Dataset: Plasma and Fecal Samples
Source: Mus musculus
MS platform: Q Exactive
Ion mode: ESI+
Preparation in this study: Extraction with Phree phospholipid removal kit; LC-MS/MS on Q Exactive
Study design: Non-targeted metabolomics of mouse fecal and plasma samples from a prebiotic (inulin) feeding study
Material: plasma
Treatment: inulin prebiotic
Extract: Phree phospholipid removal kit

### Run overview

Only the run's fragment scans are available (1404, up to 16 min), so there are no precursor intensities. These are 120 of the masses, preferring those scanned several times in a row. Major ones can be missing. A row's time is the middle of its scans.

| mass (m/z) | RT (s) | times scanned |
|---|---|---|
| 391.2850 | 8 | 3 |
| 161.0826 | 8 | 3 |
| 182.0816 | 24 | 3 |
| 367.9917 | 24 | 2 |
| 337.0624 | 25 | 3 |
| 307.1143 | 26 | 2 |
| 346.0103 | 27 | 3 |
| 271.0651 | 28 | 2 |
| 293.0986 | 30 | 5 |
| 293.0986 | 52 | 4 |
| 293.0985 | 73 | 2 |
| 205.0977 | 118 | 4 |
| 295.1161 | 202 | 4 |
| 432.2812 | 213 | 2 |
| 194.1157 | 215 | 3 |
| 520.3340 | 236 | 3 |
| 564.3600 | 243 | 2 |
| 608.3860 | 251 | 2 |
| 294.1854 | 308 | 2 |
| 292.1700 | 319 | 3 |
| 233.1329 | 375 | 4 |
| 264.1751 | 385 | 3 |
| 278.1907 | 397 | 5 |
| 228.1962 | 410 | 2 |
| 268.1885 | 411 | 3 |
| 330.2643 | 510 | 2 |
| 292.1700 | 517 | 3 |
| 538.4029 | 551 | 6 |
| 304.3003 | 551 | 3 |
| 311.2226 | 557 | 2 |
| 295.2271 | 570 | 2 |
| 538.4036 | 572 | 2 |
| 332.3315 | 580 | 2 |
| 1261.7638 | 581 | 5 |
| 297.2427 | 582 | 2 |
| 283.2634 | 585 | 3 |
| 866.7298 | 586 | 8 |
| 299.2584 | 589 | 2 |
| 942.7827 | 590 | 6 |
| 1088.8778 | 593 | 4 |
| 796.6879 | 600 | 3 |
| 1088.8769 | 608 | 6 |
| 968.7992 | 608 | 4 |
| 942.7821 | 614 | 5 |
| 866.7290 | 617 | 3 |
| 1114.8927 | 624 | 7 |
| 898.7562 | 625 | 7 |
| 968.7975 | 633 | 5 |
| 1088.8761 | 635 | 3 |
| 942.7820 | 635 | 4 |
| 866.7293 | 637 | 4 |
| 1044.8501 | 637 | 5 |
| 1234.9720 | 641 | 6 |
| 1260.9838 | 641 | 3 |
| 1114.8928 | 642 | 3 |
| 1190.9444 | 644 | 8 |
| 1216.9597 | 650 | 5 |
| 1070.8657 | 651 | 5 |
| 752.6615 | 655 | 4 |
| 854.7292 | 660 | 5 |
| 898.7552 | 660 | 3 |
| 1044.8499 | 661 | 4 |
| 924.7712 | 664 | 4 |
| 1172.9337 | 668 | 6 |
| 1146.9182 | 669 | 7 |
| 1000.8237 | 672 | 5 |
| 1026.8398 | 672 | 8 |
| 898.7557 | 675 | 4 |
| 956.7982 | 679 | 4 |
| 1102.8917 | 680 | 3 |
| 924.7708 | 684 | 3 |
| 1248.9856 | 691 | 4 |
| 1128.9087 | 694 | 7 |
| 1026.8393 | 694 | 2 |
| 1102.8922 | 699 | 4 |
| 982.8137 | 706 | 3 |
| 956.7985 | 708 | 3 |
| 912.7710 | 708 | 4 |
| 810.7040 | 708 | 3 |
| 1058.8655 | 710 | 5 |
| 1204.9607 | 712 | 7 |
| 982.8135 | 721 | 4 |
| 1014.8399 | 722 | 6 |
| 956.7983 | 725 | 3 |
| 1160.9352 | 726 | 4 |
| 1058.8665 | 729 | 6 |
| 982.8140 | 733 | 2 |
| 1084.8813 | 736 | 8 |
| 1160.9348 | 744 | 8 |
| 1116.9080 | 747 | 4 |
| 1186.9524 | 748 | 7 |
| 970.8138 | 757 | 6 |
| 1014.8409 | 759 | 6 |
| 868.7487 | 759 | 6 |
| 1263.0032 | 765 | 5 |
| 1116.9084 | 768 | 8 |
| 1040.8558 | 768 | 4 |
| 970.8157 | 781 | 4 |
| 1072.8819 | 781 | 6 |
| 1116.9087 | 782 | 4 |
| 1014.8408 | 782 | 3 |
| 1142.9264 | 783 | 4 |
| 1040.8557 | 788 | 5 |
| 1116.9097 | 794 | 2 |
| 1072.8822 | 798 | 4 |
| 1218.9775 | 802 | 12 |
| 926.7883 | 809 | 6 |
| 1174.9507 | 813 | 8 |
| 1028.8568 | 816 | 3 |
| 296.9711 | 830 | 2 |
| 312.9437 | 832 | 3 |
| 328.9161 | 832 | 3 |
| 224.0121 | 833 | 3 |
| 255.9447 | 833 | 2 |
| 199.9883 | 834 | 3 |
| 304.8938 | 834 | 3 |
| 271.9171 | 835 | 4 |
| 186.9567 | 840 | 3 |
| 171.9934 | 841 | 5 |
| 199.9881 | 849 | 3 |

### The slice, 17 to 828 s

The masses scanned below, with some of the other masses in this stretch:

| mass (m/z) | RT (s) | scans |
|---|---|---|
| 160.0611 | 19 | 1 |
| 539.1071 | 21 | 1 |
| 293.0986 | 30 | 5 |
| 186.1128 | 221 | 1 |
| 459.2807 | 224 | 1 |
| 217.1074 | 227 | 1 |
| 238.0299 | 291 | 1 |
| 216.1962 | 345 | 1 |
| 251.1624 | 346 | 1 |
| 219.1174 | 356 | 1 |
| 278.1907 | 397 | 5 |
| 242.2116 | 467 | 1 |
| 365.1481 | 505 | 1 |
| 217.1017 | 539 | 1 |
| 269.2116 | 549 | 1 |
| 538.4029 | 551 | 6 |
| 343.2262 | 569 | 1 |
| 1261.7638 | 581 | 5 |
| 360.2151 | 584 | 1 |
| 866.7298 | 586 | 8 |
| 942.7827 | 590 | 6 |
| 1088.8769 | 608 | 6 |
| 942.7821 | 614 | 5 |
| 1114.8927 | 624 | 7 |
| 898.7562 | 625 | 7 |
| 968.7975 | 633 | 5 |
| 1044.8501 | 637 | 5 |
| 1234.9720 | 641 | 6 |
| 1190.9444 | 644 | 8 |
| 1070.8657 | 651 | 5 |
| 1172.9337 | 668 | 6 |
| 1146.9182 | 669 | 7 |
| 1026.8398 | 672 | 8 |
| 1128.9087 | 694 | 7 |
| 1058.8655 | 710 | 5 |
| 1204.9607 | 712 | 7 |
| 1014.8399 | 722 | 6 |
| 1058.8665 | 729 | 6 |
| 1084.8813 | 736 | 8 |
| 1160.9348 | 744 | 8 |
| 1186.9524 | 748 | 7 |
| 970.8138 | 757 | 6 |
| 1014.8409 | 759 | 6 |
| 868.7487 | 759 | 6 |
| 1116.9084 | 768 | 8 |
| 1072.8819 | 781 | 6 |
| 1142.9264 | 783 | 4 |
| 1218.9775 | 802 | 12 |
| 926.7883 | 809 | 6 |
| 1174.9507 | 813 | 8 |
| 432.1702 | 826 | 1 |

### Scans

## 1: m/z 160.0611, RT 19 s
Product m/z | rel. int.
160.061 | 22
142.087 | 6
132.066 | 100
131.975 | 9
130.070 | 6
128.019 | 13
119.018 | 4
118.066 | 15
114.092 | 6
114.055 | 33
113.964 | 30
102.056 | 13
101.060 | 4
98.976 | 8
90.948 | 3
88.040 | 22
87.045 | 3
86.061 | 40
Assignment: The ion is C6H10NO4+. May be an in-source fragment.
Peaks:
160.061 C6H10NO4+ precursor
132.066 C5H10NO3+ (CO lost)
114.055 C5H8NO2+ (CH2O2 lost)
102.056 C4H8NO2+ (C2H2O2 lost)
88.040 C3H6NO2+ (C3H4O2 lost)
86.061 C4H8NO+ (C2H2O3 lost)

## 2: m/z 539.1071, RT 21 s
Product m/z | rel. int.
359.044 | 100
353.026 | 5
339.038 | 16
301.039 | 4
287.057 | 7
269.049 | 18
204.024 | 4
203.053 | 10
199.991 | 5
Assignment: Neutral losses: C6H12O6 to 359.044. Ranked ion formulas (unconfirmed): C27H20N2NaO9+ 0.29.

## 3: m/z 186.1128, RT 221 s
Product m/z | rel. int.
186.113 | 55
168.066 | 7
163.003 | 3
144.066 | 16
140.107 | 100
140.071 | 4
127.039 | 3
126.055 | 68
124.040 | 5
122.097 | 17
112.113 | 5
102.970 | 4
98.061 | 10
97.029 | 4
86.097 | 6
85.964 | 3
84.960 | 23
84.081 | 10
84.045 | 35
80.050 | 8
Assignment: The ion is C9H16NO3+.
Peaks:
186.113 C9H16NO3+ precursor
144.066 C6H10NO3+ (C3H6 lost)
140.107 C8H14NO+ (CH2O2 lost)
126.055 C6H8NO2+ (C3H8O lost)
124.040 C6H6NO2+
122.097 C8H12N+ (CH2O2 + H2O lost)
112.113 C7H14N+ (C2H2O3 lost)
98.061 C5H8NO+ (C4H8O2 lost)
97.029 C5H5O2+ (C4H11NO lost)
86.097 C5H12N+
84.081 C5H10N+
84.045 C4H6NO+
80.050 C5H6N+

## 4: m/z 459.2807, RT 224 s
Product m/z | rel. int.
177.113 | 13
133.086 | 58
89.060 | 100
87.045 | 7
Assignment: The ion is C20H43O11+.
Peaks:
177.113 C8H17O4+
133.086 C6H13O3+
89.060 C4H9O2+
87.045 C4H7O2+

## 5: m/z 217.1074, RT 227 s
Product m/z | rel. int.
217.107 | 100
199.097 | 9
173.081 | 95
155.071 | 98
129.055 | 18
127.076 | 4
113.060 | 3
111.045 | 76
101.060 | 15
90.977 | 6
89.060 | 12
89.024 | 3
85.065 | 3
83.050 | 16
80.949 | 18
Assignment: The ion is C10H17O5+.
Peaks:
217.107 C10H17O5+ precursor
199.097 C10H15O4+ (H2O lost)
173.081 C8H13O4+ (C2H4O lost)
155.071 C8H11O3+ (C2H6O2 lost)
129.055 C6H9O3+ (C4H8O2 lost)
127.076 C7H11O2+ (C3H6O3 lost)
111.045 C6H7O2+
101.060 C5H9O2+
89.060 C4H9O2+
83.050 C5H7O+

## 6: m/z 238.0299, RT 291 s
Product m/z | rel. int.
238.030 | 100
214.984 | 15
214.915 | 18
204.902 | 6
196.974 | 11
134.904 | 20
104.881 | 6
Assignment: Reads as inorganic or metal-containing ion.

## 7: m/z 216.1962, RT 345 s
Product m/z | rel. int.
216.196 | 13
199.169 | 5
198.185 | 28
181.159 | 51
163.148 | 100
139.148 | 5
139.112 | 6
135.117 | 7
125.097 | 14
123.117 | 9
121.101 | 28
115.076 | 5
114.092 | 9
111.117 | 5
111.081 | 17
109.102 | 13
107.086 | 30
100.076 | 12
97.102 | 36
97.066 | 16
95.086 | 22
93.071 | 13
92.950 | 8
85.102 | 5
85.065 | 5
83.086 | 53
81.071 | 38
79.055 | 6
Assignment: The ion is C12H26NO2+.
Peaks:
216.196 C12H26NO2+ precursor
199.169 C12H23O2+ (NH3 lost)
198.185 C12H24NO+ (H2O lost)
181.159 C12H21O+ (H2O + NH3 lost)
163.148 C12H19+ (2 H2O + NH3 lost)
139.148 C10H19+ (C2H7NO2 lost)
139.112 C9H15O+
135.117 C10H15+
123.117 C9H15+
121.101 C9H13+
115.076 C6H11O2+
114.092 C6H12NO+
111.117 C8H15+
111.081 C7H11O+
109.102 C8H13+
107.086 C8H11+
100.076 C5H10NO+
97.102 C7H13+
97.066 C6H9O+
95.086 C7H11+
93.071 C7H9+
85.102 C6H13+
85.065 C5H9O+
83.086 C6H11+
81.071 C6H9+
79.055 C6H7+

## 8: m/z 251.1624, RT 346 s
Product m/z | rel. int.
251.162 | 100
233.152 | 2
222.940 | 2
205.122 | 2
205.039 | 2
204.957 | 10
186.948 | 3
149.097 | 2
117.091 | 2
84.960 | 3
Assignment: Neutral losses: H2O to 233.152.

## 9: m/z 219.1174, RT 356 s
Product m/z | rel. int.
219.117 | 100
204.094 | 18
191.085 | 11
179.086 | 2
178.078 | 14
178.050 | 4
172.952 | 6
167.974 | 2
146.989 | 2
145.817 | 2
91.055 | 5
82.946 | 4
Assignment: The ion is C17H15+.
Peaks:
219.117 C17H15+ precursor
204.094 C16H12+•
191.085 C15H11+ (C2H4 lost)
179.086 C14H11+ (C3H4 lost)
178.078 C14H10+•
91.055 C7H7+
Chance of each structure for C17H16O [M+H-H2O]+:
OCC1CC2c3ccccc3C1c1ccccc12 (0.11)
OC1CC2c3ccccc3C(C1)c1ccccc12 (0.03)
CC1(O)CC2c3ccccc3C1c1ccccc12 (in silico) (0.03)
none of these (0.83)

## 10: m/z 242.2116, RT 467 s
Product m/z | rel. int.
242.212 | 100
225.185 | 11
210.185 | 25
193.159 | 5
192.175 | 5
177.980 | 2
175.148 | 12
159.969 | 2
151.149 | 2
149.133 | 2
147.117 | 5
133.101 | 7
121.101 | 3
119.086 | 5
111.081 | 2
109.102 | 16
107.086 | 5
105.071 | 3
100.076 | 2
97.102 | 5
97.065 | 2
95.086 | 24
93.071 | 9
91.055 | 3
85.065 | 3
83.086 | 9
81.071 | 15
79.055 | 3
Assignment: The ion is C14H28NO2+.
Peaks:
242.212 C14H28NO2+ precursor
225.185 C14H25O2+ (NH3 lost)
210.185 C13H24NO+ (CH4O lost)
193.159 C13H21O+
192.175 C13H22N+
175.148 C13H19+
151.149 C11H19+ (C3H9NO2 lost)
149.133 C11H17+
147.117 C11H15+
133.101 C10H13+
121.101 C9H13+
119.086 C9H11+
111.081 C7H11O+
109.102 C8H13+
107.086 C8H11+
105.071 C8H9+
100.076 C5H10NO+
97.102 C7H13+
97.065 C6H9O+
95.086 C7H11+
93.071 C7H9+
91.055 C7H7+
85.065 C5H9O+
83.086 C6H11+
81.071 C6H9+
79.055 C6H7+

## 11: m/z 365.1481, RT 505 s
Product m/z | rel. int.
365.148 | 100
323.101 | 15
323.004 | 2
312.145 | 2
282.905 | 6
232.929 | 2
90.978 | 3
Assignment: Tentative composition C19H22N2NaO4+.
Peaks:
365.148 C19H22N2NaO4+ precursor
323.101 C16H16N2NaO4+ (C3H6 lost)
312.145 C16H21N2NaO3+•

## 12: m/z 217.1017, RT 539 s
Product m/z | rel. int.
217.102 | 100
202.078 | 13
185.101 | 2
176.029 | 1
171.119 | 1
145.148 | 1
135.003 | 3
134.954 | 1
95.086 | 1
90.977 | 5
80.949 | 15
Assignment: The ion is C17H13+. This ion alone may not settle the call.

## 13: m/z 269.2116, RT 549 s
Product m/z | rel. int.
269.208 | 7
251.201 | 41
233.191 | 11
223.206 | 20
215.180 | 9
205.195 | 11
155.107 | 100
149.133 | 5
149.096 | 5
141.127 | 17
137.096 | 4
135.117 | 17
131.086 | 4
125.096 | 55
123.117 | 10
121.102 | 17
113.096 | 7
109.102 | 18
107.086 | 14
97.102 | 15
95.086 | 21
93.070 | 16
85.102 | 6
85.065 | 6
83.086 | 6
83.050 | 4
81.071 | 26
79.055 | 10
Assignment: The ion is C16H29O3+.
Peaks:
251.201 C16H27O2+ (H2O lost)
233.191 C16H25O+ (2 H2O lost)
223.206 C15H27O+ (CH2O2 lost)
215.180 C16H23+ (3 H2O lost)
205.195 C15H25+ (CH2O2 + H2O lost)
155.107 C9H15O2+
149.133 C11H17+
141.127 C9H17O+
137.096 C9H13O+
135.117 C10H15+
131.086 C10H11+
125.096 C8H13O+
123.117 C9H15+
121.102 C9H13+
113.096 C7H13O+
109.102 C8H13+
107.086 C8H11+
97.102 C7H13+
95.086 C7H11+
93.070 C7H9+
85.102 C6H13+
85.065 C5H9O+
83.086 C6H11+
83.050 C5H7O+
81.071 C6H9+
79.055 C6H7+

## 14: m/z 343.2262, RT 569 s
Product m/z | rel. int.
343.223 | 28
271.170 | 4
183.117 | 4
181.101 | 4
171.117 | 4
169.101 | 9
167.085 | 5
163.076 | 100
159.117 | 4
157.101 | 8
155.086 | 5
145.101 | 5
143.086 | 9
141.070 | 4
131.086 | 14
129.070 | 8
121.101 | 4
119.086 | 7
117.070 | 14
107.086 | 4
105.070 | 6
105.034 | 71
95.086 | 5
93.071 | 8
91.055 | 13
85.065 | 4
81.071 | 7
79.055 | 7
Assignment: The ion is C22H31O3+.
Peaks:
271.170 C18H23O2+ (C4H8O lost)
183.117 C14H15+
181.101 C14H13+
171.117 C13H15+
169.101 C13H13+
167.085 C13H11+
163.076 C10H11O2+
159.117 C12H15+
157.101 C12H13+
155.086 C12H11+
145.101 C11H13+
143.086 C11H11+
141.070 C11H9+
131.086 C10H11+
129.070 C10H9+
121.101 C9H13+
119.086 C9H11+
117.070 C9H9+
107.086 C8H11+
105.070 C8H9+
105.034 C7H5O+
95.086 C7H11+
93.071 C7H9+
91.055 C7H7+
85.065 C5H9O+
81.071 C6H9+
79.055 C6H7+

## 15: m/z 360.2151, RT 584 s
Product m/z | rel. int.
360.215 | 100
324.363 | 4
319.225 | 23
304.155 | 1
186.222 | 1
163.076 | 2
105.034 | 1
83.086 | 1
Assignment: The ion is C19H31NNaO4+. This ion alone may not settle the call.

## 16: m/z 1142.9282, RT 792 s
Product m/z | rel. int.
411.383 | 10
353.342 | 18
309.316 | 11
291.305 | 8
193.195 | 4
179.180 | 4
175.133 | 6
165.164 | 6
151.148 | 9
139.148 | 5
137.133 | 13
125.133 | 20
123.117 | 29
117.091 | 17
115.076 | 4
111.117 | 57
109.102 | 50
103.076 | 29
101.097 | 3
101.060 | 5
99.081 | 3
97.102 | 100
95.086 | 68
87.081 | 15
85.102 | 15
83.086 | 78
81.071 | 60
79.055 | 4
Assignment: By mass alone: 165.164 C12H21+, 151.148 C11H19+, 139.148 C10H19+, 137.133 C10H17+, 125.133 C9H17+, 123.117 C9H15+, 117.091 C6H13O2+, 111.117 C8H15+, 109.102 C8H13+, 103.076 C5H11O2+, 97.102 C7H13+, 95.086 C7H11+, 87.081 C5H11O+, 85.102 C6H13+, 83.086 C6H11+, 81.071 C6H9+.

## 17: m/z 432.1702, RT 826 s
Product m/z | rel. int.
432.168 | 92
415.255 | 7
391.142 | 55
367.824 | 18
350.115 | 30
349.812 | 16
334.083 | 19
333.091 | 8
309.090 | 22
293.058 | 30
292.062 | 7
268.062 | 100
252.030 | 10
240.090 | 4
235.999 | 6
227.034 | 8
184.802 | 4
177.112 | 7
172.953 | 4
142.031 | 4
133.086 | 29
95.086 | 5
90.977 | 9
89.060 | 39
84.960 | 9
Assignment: By mass alone: 133.086 C6H13O3+, 89.060 C4H9O2+. Possible markers: 133.086 (polyethylene glycol unit), 89.060 (polyethylene glycol unit).

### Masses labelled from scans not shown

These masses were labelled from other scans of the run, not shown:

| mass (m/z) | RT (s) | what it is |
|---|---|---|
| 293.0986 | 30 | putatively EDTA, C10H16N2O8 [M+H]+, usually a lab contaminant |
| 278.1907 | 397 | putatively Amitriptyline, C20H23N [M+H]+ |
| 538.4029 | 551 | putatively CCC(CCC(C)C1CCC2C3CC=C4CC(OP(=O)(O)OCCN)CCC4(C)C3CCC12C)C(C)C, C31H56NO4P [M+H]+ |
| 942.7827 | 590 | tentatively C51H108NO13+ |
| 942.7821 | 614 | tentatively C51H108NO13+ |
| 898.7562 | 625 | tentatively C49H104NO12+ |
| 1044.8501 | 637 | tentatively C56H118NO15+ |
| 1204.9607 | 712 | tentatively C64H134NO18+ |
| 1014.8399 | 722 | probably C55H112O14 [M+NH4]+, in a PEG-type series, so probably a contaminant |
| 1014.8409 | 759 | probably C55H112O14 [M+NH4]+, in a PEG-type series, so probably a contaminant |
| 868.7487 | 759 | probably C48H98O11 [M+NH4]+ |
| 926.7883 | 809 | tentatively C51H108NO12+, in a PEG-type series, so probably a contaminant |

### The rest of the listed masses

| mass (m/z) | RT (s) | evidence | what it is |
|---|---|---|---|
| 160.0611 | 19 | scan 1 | C6H10NO4+ |
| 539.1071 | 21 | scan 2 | unknown |
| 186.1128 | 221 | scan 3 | C9H16NO3+ |
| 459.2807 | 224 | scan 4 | C20H43O11+ |
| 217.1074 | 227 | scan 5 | C10H17O5+ |
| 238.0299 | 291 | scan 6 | probably an inorganic or metal-containing ion |
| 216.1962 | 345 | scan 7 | C12H26NO2+ |
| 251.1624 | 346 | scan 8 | unknown |
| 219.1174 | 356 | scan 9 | C17H15+ |
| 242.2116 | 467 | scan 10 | C14H28NO2+ |
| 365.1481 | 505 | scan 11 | tentatively C19H22N2NaO4+ |
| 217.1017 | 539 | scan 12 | probably C17H13+ |
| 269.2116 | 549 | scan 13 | C16H29O3+ |
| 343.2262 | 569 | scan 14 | C22H31O3+ |
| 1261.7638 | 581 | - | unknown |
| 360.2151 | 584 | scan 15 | probably C19H31NNaO4+ |
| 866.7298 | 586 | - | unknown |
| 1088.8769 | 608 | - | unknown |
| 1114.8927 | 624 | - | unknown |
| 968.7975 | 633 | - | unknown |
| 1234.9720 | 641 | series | likely a PEG-type polymer or detergent, in a series with steps of C2H4O |
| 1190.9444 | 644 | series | likely a PEG-type polymer or detergent, in a series with steps of C2H4O |
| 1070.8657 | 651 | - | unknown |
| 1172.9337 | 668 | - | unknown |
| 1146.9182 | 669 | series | likely a PEG-type polymer or detergent, in a series with steps of C2H4O |
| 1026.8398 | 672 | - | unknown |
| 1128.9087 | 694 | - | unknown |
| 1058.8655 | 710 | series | likely a PEG-type polymer or detergent, in a series with steps of C2H4O |
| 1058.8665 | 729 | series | likely a PEG-type polymer or detergent, in a series with steps of C2H4O |
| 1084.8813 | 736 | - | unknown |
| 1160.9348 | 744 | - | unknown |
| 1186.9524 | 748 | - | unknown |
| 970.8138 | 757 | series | likely a PEG-type polymer or detergent, in a series with steps of C2H4O |
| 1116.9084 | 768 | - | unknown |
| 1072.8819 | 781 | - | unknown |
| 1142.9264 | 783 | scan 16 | unknown |
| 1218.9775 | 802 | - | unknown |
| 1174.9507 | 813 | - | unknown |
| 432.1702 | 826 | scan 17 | unknown |